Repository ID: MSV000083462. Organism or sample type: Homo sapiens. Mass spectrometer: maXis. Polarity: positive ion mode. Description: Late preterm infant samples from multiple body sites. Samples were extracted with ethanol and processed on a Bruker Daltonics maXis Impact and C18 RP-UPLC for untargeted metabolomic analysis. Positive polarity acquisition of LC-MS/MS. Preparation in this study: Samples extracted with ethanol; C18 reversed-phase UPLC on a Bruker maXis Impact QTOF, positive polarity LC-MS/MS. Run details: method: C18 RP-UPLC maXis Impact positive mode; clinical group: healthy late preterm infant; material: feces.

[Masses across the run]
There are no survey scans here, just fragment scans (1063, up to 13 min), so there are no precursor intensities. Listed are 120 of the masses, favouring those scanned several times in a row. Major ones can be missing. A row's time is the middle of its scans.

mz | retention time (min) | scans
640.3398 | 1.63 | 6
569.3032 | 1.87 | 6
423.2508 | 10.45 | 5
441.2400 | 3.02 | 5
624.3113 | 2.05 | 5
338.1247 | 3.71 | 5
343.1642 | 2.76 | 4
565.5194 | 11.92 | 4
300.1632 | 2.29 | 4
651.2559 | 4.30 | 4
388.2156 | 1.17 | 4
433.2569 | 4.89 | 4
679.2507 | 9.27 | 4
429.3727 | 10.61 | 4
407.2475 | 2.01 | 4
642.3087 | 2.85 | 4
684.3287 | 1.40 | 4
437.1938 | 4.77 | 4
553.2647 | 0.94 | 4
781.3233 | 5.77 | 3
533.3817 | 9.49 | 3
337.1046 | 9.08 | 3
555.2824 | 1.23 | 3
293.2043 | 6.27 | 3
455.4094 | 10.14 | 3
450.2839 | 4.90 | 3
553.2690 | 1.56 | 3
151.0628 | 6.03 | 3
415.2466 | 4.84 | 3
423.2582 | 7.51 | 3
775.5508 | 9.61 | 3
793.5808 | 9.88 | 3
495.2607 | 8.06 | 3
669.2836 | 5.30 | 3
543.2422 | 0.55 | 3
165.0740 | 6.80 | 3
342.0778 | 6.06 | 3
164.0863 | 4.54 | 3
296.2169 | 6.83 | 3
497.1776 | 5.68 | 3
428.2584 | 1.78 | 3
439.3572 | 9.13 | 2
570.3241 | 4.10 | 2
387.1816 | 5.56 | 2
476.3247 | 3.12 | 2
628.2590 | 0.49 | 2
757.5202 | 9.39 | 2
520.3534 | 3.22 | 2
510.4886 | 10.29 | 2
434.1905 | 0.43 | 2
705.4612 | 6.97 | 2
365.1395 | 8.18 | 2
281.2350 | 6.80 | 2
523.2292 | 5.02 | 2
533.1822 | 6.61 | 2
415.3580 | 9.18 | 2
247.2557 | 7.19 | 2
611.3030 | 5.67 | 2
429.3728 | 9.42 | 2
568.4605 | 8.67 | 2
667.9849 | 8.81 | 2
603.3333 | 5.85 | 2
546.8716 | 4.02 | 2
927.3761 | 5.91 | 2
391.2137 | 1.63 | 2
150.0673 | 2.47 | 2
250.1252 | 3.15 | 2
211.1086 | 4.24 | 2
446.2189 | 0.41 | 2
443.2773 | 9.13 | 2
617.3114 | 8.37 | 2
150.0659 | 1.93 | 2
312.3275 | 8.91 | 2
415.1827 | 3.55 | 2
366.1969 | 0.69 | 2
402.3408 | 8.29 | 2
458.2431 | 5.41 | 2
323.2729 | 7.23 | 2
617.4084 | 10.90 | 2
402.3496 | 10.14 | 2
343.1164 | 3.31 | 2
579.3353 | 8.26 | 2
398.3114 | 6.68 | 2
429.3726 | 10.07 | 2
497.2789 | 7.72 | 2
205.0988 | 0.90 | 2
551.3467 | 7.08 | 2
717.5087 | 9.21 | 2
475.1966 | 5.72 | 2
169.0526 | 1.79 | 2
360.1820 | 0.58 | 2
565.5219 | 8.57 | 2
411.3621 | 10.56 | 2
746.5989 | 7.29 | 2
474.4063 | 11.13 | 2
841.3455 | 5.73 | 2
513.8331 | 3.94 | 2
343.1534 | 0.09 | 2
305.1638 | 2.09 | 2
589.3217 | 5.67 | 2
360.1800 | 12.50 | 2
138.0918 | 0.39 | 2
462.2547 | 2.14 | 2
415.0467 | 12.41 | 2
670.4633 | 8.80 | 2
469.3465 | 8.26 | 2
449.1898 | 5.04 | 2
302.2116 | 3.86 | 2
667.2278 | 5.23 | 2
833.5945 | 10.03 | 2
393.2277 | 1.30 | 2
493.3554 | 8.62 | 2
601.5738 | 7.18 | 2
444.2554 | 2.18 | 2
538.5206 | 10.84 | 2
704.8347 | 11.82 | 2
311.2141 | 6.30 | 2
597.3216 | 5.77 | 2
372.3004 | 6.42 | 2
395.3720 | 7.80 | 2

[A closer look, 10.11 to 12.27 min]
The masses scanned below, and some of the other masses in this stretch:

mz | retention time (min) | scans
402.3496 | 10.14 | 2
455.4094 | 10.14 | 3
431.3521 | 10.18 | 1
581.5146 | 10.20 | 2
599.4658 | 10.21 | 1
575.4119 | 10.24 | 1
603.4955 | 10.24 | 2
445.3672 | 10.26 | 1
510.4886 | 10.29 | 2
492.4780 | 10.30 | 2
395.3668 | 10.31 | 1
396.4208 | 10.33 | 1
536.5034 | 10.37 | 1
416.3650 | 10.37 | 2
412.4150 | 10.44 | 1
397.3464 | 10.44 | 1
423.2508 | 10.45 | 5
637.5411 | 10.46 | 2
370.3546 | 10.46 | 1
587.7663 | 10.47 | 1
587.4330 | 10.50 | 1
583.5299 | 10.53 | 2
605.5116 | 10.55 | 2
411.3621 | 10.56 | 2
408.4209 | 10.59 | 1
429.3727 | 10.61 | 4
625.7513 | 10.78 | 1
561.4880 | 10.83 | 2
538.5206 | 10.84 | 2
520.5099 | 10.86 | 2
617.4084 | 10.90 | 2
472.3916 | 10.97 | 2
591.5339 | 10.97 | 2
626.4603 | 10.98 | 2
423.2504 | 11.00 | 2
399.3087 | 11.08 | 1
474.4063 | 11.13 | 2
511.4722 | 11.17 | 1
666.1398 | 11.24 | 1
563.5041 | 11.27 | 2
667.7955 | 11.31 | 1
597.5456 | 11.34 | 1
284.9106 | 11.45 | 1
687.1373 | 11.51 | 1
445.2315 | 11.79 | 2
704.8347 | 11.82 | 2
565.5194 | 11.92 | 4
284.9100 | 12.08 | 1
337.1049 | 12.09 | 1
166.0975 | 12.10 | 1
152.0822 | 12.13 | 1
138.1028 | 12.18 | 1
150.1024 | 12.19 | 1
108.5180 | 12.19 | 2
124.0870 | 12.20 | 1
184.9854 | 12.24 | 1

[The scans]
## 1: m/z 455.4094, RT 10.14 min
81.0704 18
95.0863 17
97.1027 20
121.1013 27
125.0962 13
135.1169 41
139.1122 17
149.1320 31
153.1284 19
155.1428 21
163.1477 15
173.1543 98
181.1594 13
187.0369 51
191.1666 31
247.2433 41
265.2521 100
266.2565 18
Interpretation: Ion C28H55O4+, likely [M+H]+ of C28H54O4; structure open.
Fragment ions: m/z 265.2521 C18H33O+ | m/z 247.2433 C18H31+ | m/z 191.1666 C10H23O3+ | m/z 181.1594 C12H21O+ | m/z 173.1543 C10H21O2+ | m/z 163.1477 C12H19+ | m/z 155.1428 C10H19O+ | m/z 153.1284 C10H17O+ | m/z 149.1320 C11H17+ | m/z 139.1122 C9H15O+ | m/z 135.1169 C10H15+ | m/z 125.0962 C8H13O+ | m/z 121.1013 C9H13+ | m/z 97.1027 C7H13+ | m/z 95.0863 C7H11+ | m/z 81.0704 C6H9+

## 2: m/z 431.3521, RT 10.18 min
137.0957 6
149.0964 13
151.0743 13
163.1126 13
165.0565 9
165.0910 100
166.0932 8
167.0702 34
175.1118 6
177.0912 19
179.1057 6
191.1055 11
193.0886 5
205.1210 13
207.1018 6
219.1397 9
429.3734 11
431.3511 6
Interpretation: Tentative composition C28H47O3+. This scan alone may not settle the call.
Possible structures for C28H46O3 [M+H]+ (probability): CC1=C(C)C2=C(CCC(C)(CCCC(C)CCCC(C)CCCC(C)C)O2)C(=O)C1=O: 0.07 | CC(=CCC1=C(O)C(C)=C(C)C(=O)C1=O)CCCC(C)CCCC(C)CCCC(C)C: 0.04 | Cc1c(O)cc2c(c1C)OC(C)(CCCC(C)CCCC(C)CCCC(C)C)CC2=O: 0.03 | other: 0.86
Fragment ions: m/z 431.3511 precursor | m/z 219.1397 C14H19O2+ | m/z 207.1018 C12H15O3+ | m/z 205.1210 C13H17O2+ | m/z 193.0886 C11H13O3+ | m/z 191.1055 C12H15O2+ | m/z 179.1057 C11H15O2+ | m/z 177.0912 C11H13O2+ | m/z 175.1118 C12H15O+ | m/z 167.0702 C9H11O3+ | m/z 165.0910 C10H13O2+ | m/z 165.0565 C9H9O3+ | m/z 163.1126 C11H15O+ | m/z 151.0743 C9H11O2+ | m/z 149.0964 C10H13O+ | m/z 137.0957 C9H13O+

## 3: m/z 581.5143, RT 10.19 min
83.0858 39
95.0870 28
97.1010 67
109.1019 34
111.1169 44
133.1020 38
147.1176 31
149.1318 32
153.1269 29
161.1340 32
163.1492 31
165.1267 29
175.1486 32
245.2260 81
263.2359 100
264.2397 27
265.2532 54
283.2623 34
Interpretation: Ion C36H69O5+, likely [M+H]+ of C36H68O5; structure open.
Possible structures for C36H68O5 [M+H]+ (probability): 12-(12-hydroxyoctadecanoyloxy)octadec-9-enoic acid, CCCCCCC(O)CCCCCCCCCCC(=O)OC(CC=CCCCCCCCC(=O)O)CCCCCC: 0.16 | [(Z,12R)-12-hydroxyoctadec-9-enoyl] 12-hydroxyoctadecanoate, CCCCCCC(O)CC=CCCCCCCCC(=O)OC(=O)CCCCCCCCCCC(O)CCCCCC: 0.07 | other: 0.77
Fragment ions: m/z 283.2623 C18H35O2+ | m/z 265.2532 C18H33O+ | m/z 263.2359 C18H31O+ | m/z 245.2260 C18H29+ | m/z 175.1486 C13H19+ | m/z 165.1267 C11H17O+ | m/z 163.1492 C12H19+ | m/z 161.1340 C12H17+ | m/z 153.1269 C10H17O+ | m/z 149.1318 C11H17+ | m/z 147.1176 C11H15+ | m/z 133.1020 C10H13+ | m/z 111.1169 C8H15+ | m/z 109.1019 C8H13+ | m/z 97.1010 C7H13+ | m/z 95.0870 C7H11+ | m/z 83.0858 C6H11+

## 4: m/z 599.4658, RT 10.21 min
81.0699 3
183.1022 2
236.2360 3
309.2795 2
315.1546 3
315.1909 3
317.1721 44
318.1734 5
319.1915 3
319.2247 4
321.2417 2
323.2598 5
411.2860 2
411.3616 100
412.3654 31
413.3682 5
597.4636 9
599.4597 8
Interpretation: Tentative composition C36H64NaO5+. This scan alone may not settle the call.
Fragment ions: m/z 317.1721 C17H26NaO4+

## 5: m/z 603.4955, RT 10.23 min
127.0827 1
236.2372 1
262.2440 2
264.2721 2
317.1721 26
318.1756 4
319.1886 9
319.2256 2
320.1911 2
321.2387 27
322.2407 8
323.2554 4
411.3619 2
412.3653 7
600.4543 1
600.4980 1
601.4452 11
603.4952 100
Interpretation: Comes out with scan 3, and together they fit one molecule, C36H68O5, as [M+H]+ there and [M+Na]+ here. That would make the ion C36H68NaO5+.
Possible structures for C36H68O5 [M+Na]+ (probability): [(Z,12R)-12-hydroxyoctadec-9-enoyl] 12-hydroxyoctadecanoate, CCCCCCC(O)CC=CCCCCCCCC(=O)OC(=O)CCCCCCCCCCC(O)CCCCCC: 0.09 | 10-[(E)-17-carboxyheptadec-6-en-9-yl]oxyoctadecanoic acid, CCCCCC=CCC(CCCCCCCCC(=O)O)OC(CCCCCCCC)CCCCCCCCC(=O)O: 0.08 | 12-(12-hydroxyoctadecanoyloxy)octadec-9-enoic acid, CCCCCCC(O)CCCCCCCCCCC(=O)OC(CC=CCCCCCCCC(=O)O)CCCCCC: 0.07 | other: 0.76
Fragment ions: m/z 603.4952 precursor | m/z 411.3619 C27H48NaO+ | m/z 323.2554 C18H36NaO3+ | m/z 321.2387 C18H34NaO3+

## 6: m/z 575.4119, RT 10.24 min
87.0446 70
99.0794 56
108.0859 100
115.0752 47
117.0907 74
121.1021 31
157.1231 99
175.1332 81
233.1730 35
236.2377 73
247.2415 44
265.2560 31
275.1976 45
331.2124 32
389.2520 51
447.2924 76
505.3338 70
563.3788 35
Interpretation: Low-mass fragments fit 87.0446 C4H7O2+.

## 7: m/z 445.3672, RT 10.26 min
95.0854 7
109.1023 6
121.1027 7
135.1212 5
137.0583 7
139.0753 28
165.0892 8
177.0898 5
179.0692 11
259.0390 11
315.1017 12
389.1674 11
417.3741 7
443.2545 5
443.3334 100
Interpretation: Low-mass fragments fit 121.1027 C9H13+, 109.1023 C8H13+.

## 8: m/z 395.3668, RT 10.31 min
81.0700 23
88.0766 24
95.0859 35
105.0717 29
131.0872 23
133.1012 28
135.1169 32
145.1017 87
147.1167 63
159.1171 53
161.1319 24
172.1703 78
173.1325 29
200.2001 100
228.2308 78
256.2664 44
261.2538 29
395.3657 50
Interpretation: Tentative composition C29H47+. This scan alone may not settle the call.
Fragment ions: m/z 395.3657 precursor | m/z 173.1325 C13H17+ | m/z 161.1319 C12H17+ | m/z 159.1171 C12H15+ | m/z 147.1167 C11H15+ | m/z 145.1017 C11H13+ | m/z 135.1169 C10H15+ | m/z 133.1012 C10H13+ | m/z 131.0872 C10H11+ | m/z 105.0717 C8H9+ | m/z 95.0859 C7H11+ | m/z 81.0700 C6H9+

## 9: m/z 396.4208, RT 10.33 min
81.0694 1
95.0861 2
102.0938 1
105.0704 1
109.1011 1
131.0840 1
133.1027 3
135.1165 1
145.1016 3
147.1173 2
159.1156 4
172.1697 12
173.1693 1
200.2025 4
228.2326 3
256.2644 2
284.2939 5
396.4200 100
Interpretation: Tentative composition C26H54NO+.
Fragment ions: m/z 396.4200 precursor | m/z 284.2939 C18H38NO+ | m/z 256.2644 C16H34NO+ | m/z 228.2326 C14H30NO+ | m/z 200.2025 C12H26NO+ | m/z 172.1697 C10H22NO+ | m/z 135.1165 C10H15+ | m/z 109.1011 C8H13+ | m/z 95.0861 C7H11+ | m/z 81.0694 C6H9+

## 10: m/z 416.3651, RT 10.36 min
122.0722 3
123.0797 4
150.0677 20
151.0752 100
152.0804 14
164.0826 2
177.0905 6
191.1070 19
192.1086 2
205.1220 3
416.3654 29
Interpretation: Tentative formulas, best first: C26H46N3O+, score 0.44.

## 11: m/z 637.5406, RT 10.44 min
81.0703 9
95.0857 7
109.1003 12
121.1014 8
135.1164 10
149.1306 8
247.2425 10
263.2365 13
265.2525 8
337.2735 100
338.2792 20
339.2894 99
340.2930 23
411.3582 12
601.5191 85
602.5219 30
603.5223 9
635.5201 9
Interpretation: Tentative composition C39H73O6+.
Fragment ions: m/z 601.5191 C39H69O4+ (2 H2O lost) | m/z 339.2894 C21H39O3+ | m/z 337.2735 C21H37O3+ | m/z 265.2525 C18H33O+ | m/z 263.2365 C18H31O+ | m/z 247.2425 C18H31+ | m/z 135.1164 C10H15+ | m/z 121.1014 C9H13+ | m/z 109.1003 C8H13+ | m/z 95.0857 C7H11+ | m/z 81.0703 C6H9+

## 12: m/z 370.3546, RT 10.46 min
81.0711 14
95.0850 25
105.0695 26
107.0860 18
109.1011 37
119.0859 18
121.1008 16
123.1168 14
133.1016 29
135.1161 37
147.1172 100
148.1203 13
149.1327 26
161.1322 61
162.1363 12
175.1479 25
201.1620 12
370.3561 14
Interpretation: Ion C27H45+, likely [M+H-2H2O]+ of C27H48O2; structure open. The selected precursor is its M+1 isotope peak.

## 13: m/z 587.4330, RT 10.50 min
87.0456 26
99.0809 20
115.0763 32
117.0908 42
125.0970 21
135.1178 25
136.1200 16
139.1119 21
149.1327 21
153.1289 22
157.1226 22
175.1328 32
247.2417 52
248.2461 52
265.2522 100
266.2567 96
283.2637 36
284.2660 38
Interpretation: Low-mass fragments fit 87.0456 C4H7O2+.

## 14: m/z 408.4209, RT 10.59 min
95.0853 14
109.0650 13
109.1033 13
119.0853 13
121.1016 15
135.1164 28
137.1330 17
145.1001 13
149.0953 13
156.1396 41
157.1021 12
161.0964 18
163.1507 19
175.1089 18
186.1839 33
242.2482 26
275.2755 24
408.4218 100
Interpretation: Ion C27H54NO+, likely [M+H]+ of C27H53NO; structure open. This scan alone may not settle the call.
Possible structures for C27H53NO [M+H]+ (probability): N-pentyldocos-11-enamide, CCCCCCCCCCC=CCCCCCCCCCC(=O)NCCCCC: 0.28 | other: 0.72
Fragment ions: m/z 408.4218 precursor | m/z 242.2482 C15H32NO+ | m/z 186.1839 C11H24NO+ | m/z 156.1396 C9H18NO+ | m/z 137.1330 C10H17+ | m/z 135.1164 C10H15+ | m/z 121.1016 C9H13+ | m/z 119.0853 C9H11+ | m/z 109.1033 C8H13+ | m/z 109.0650 C7H9O+ | m/z 95.0853 C7H11+

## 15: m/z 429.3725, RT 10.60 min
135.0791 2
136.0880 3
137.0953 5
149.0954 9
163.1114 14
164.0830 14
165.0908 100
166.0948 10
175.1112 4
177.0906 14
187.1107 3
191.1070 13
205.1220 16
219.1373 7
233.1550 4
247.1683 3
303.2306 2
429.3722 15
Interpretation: Ion C29H49O2+, likely [M+H]+ of C29H48O2; structure open. Likely class: Prenol lipids.
Fragment ions: m/z 429.3722 precursor | m/z 233.1550 C15H21O2+ | m/z 219.1373 C14H19O2+ | m/z 205.1220 C13H17O2+ | m/z 191.1070 C12H15O2+ | m/z 177.0906 C11H13O2+ | m/z 175.1112 C12H15O+ | m/z 165.0908 C10H13O2+ | m/z 163.1114 C11H15O+ | m/z 149.0954 C10H13O+ | m/z 137.0953 C9H13O+

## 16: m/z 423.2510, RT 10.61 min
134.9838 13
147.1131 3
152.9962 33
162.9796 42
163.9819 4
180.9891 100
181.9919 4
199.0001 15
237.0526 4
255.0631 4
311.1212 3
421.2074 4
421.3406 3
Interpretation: [M+H]+ of C20H39O7P; best candidate, uncertain: dibutyl 2-dibutoxyphosphorylbutanedioate, CCCCOC(=O)CC(C(=O)OCCCC)P(=O)(OCCCC)OCCCC. Likely class: Organic phosphonic acids and derivatives.
Possible structures for C20H39O7P [M+H]+ (probability): dibutyl 2-dibutoxyphosphorylbutanedioate, CCCCOC(=O)CC(C(=O)OCCCC)P(=O)(OCCCC)OCCCC: 0.64 | other: 0.36
Fragment ions: m/z 237.0526 C8H14O6P+ | m/z 199.0001 C4H8O7P+ | m/z 180.9891 C4H6O6P+ | m/z 162.9796 C4H4O5P+ | m/z 152.9962 C3H6O5P+ | m/z 134.9838 C3H4O4P+

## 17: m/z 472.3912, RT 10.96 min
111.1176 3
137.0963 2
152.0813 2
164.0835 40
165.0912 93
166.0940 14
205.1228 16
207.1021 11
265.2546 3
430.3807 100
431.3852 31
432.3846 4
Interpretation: Precursor loses C2H2O to 430.3807. Tentative formulas, best first: C29H50N3O2+, score 0.25.

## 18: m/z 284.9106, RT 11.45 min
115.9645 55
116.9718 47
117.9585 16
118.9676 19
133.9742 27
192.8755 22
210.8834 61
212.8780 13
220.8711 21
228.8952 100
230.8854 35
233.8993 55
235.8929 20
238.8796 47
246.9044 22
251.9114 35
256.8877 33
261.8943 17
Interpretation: Reads as inorganic or metal-containing ion.

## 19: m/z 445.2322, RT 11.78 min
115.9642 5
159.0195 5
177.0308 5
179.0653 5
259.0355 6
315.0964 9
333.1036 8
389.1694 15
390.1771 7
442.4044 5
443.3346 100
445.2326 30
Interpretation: Tentative composition C20H39NaO7P+. Some main peaks are unassigned, so the spectrum may be mixed.

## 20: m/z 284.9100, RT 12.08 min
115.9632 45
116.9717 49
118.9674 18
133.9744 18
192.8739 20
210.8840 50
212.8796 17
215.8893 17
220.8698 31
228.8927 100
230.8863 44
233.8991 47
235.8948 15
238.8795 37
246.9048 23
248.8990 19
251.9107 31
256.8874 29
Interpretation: Reads as inorganic or metal-containing ion.

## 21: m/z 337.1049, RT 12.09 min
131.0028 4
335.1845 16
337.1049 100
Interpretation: Tentative composition C18H18NaO5+. This scan alone may not settle the call.

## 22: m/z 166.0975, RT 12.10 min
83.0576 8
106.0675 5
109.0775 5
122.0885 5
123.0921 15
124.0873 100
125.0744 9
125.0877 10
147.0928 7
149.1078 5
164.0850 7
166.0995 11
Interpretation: Ion C8H12N3O+, likely [M+H]+ of C8H11N3O; structure open. This scan alone may not settle the call.
Fragment ions: m/z 166.0995 precursor | m/z 124.0873 C6H10N3+ (C2H2O lost) | m/z 123.0921 C7H11N2+ (HNCO lost) | m/z 109.0775 C6H9N2+ (C2H3NO lost)

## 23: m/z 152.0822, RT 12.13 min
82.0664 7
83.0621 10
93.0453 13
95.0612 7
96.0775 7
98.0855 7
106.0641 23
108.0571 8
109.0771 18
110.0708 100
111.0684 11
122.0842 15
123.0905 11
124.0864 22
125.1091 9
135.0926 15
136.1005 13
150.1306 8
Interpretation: Ion C7H10N3O+, likely [M+H]+ of C7H9N3O; structure open.
Possible structures for C7H11N3O2 [M+H-H2O]+ (probability): 1-Methyl-L-histidine, Cn1cnc(CC(N)C(=O)O)c1: 0.17 | other: 0.83
Fragment ions: m/z 124.0864 C6H10N3+ (CO lost) | m/z 110.0708 C5H8N3+ (C2H2O lost) | m/z 109.0771 C6H9N2+ (HNCO lost) | m/z 108.0571 C5H6N3+ (C2H4O lost) | m/z 95.0612 C5H7N2+ (C2H3NO lost) | m/z 93.0453 C5H5N2+ (C2H5NO lost) | m/z 83.0621 C4H7N2+ (C3H3NO lost) | m/z 82.0664 C5H8N+ (C2H2N2O lost)

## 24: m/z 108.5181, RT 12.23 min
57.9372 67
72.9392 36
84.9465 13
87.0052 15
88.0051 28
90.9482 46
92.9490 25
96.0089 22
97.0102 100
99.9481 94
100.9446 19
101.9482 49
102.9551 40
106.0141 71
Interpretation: Reads as inorganic or metal-containing ion. This scan alone may not settle the call.

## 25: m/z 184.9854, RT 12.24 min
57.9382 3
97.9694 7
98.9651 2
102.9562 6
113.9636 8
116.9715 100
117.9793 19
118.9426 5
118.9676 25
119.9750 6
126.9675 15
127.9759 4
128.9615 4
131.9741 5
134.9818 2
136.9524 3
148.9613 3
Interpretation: Reads as inorganic or metal-containing ion.

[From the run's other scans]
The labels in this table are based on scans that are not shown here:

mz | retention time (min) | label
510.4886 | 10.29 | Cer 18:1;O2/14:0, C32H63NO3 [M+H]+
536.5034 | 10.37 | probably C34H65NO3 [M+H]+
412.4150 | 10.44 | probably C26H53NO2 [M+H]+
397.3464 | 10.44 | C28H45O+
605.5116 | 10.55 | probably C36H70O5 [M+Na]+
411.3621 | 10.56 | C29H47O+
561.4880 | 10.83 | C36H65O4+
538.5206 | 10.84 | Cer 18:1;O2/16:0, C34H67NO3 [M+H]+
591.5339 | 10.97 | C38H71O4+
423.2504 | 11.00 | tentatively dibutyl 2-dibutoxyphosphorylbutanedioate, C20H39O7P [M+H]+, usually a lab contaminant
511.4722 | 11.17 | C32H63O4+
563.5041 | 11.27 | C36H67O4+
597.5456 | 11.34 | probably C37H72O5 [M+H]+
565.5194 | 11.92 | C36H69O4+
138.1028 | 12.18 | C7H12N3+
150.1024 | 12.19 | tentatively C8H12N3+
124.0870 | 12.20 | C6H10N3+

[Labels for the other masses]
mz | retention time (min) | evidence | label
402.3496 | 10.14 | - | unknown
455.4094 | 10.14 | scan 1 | probably C28H54O4 [M+H]+
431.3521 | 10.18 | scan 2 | tentatively C28H47O3+
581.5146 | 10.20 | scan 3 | probably C36H68O5 [M+H]+
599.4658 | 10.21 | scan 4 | tentatively C36H64NaO5+
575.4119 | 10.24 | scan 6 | unknown
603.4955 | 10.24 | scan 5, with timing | probably [M+Na]+ of the molecule that gives 581.5146 (C36H68O5)
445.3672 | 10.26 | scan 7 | unknown
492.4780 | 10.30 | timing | probably [M+H-H2O]+ of the molecule that gives 510.4886 (Cer 18:1;O2/14:0)
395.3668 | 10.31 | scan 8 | tentatively C29H47+
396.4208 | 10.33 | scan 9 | tentatively C26H54NO+
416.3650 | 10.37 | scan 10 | unknown
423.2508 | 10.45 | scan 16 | tentatively dibutyl 2-dibutoxyphosphorylbutanedioate, C20H39O7P [M+H]+, usually a lab contaminant
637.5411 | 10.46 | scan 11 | tentatively C39H73O6+
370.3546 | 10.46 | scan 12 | perhaps an isotope peak of C27H45+
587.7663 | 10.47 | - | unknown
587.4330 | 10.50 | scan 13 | unknown
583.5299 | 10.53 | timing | probably [M+H]+ of the molecule that gives 605.5116 (C36H70O5)
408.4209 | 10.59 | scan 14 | probably C27H53NO [M+H]+
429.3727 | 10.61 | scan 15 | probably C29H48O2 [M+H]+
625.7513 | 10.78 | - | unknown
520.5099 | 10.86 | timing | probably [M+H-H2O]+ of the molecule that gives 538.5206 (Cer 18:1;O2/16:0)
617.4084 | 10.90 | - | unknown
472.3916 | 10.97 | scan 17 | unknown
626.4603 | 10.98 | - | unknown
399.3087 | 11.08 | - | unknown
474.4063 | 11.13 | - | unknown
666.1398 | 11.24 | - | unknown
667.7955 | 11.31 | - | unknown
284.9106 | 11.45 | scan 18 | probably an inorganic or metal-containing ion
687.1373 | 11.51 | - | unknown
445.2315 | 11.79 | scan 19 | tentatively C20H39NaO7P+ (the spectrum may be mixed)
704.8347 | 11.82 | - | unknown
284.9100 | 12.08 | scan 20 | probably an inorganic or metal-containing ion
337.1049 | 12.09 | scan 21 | tentatively C18H18NaO5+
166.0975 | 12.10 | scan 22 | probably C8H11N3O [M+H]+
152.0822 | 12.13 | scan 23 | probably C7H9N3O [M+H]+
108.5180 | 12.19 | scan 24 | probably an inorganic or metal-containing ion
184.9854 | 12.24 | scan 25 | probably an inorganic or metal-containing ion

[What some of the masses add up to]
- At 10.20 min, 2 masses probably come from one molecule, C36H68O5: 581.5146 [M+H]+ and 603.4955 [M+Na]+.
- At 10.29 min, 2 masses probably come from one molecule, Cer 18:1;O2/14:0 (C32H63NO3): 510.4886 [M+H]+ and 492.4780 [M+H-H2O]+.
- At 10.55 min, 2 masses probably come from one molecule, C36H70O5: 605.5116 [M+Na]+ and 583.5299 [M+H]+.
- At 10.84 min, 2 masses probably come from one molecule, Cer 18:1;O2/16:0 (C34H67NO3): 538.5206 [M+H]+ and 520.5099 [M+H-H2O]+.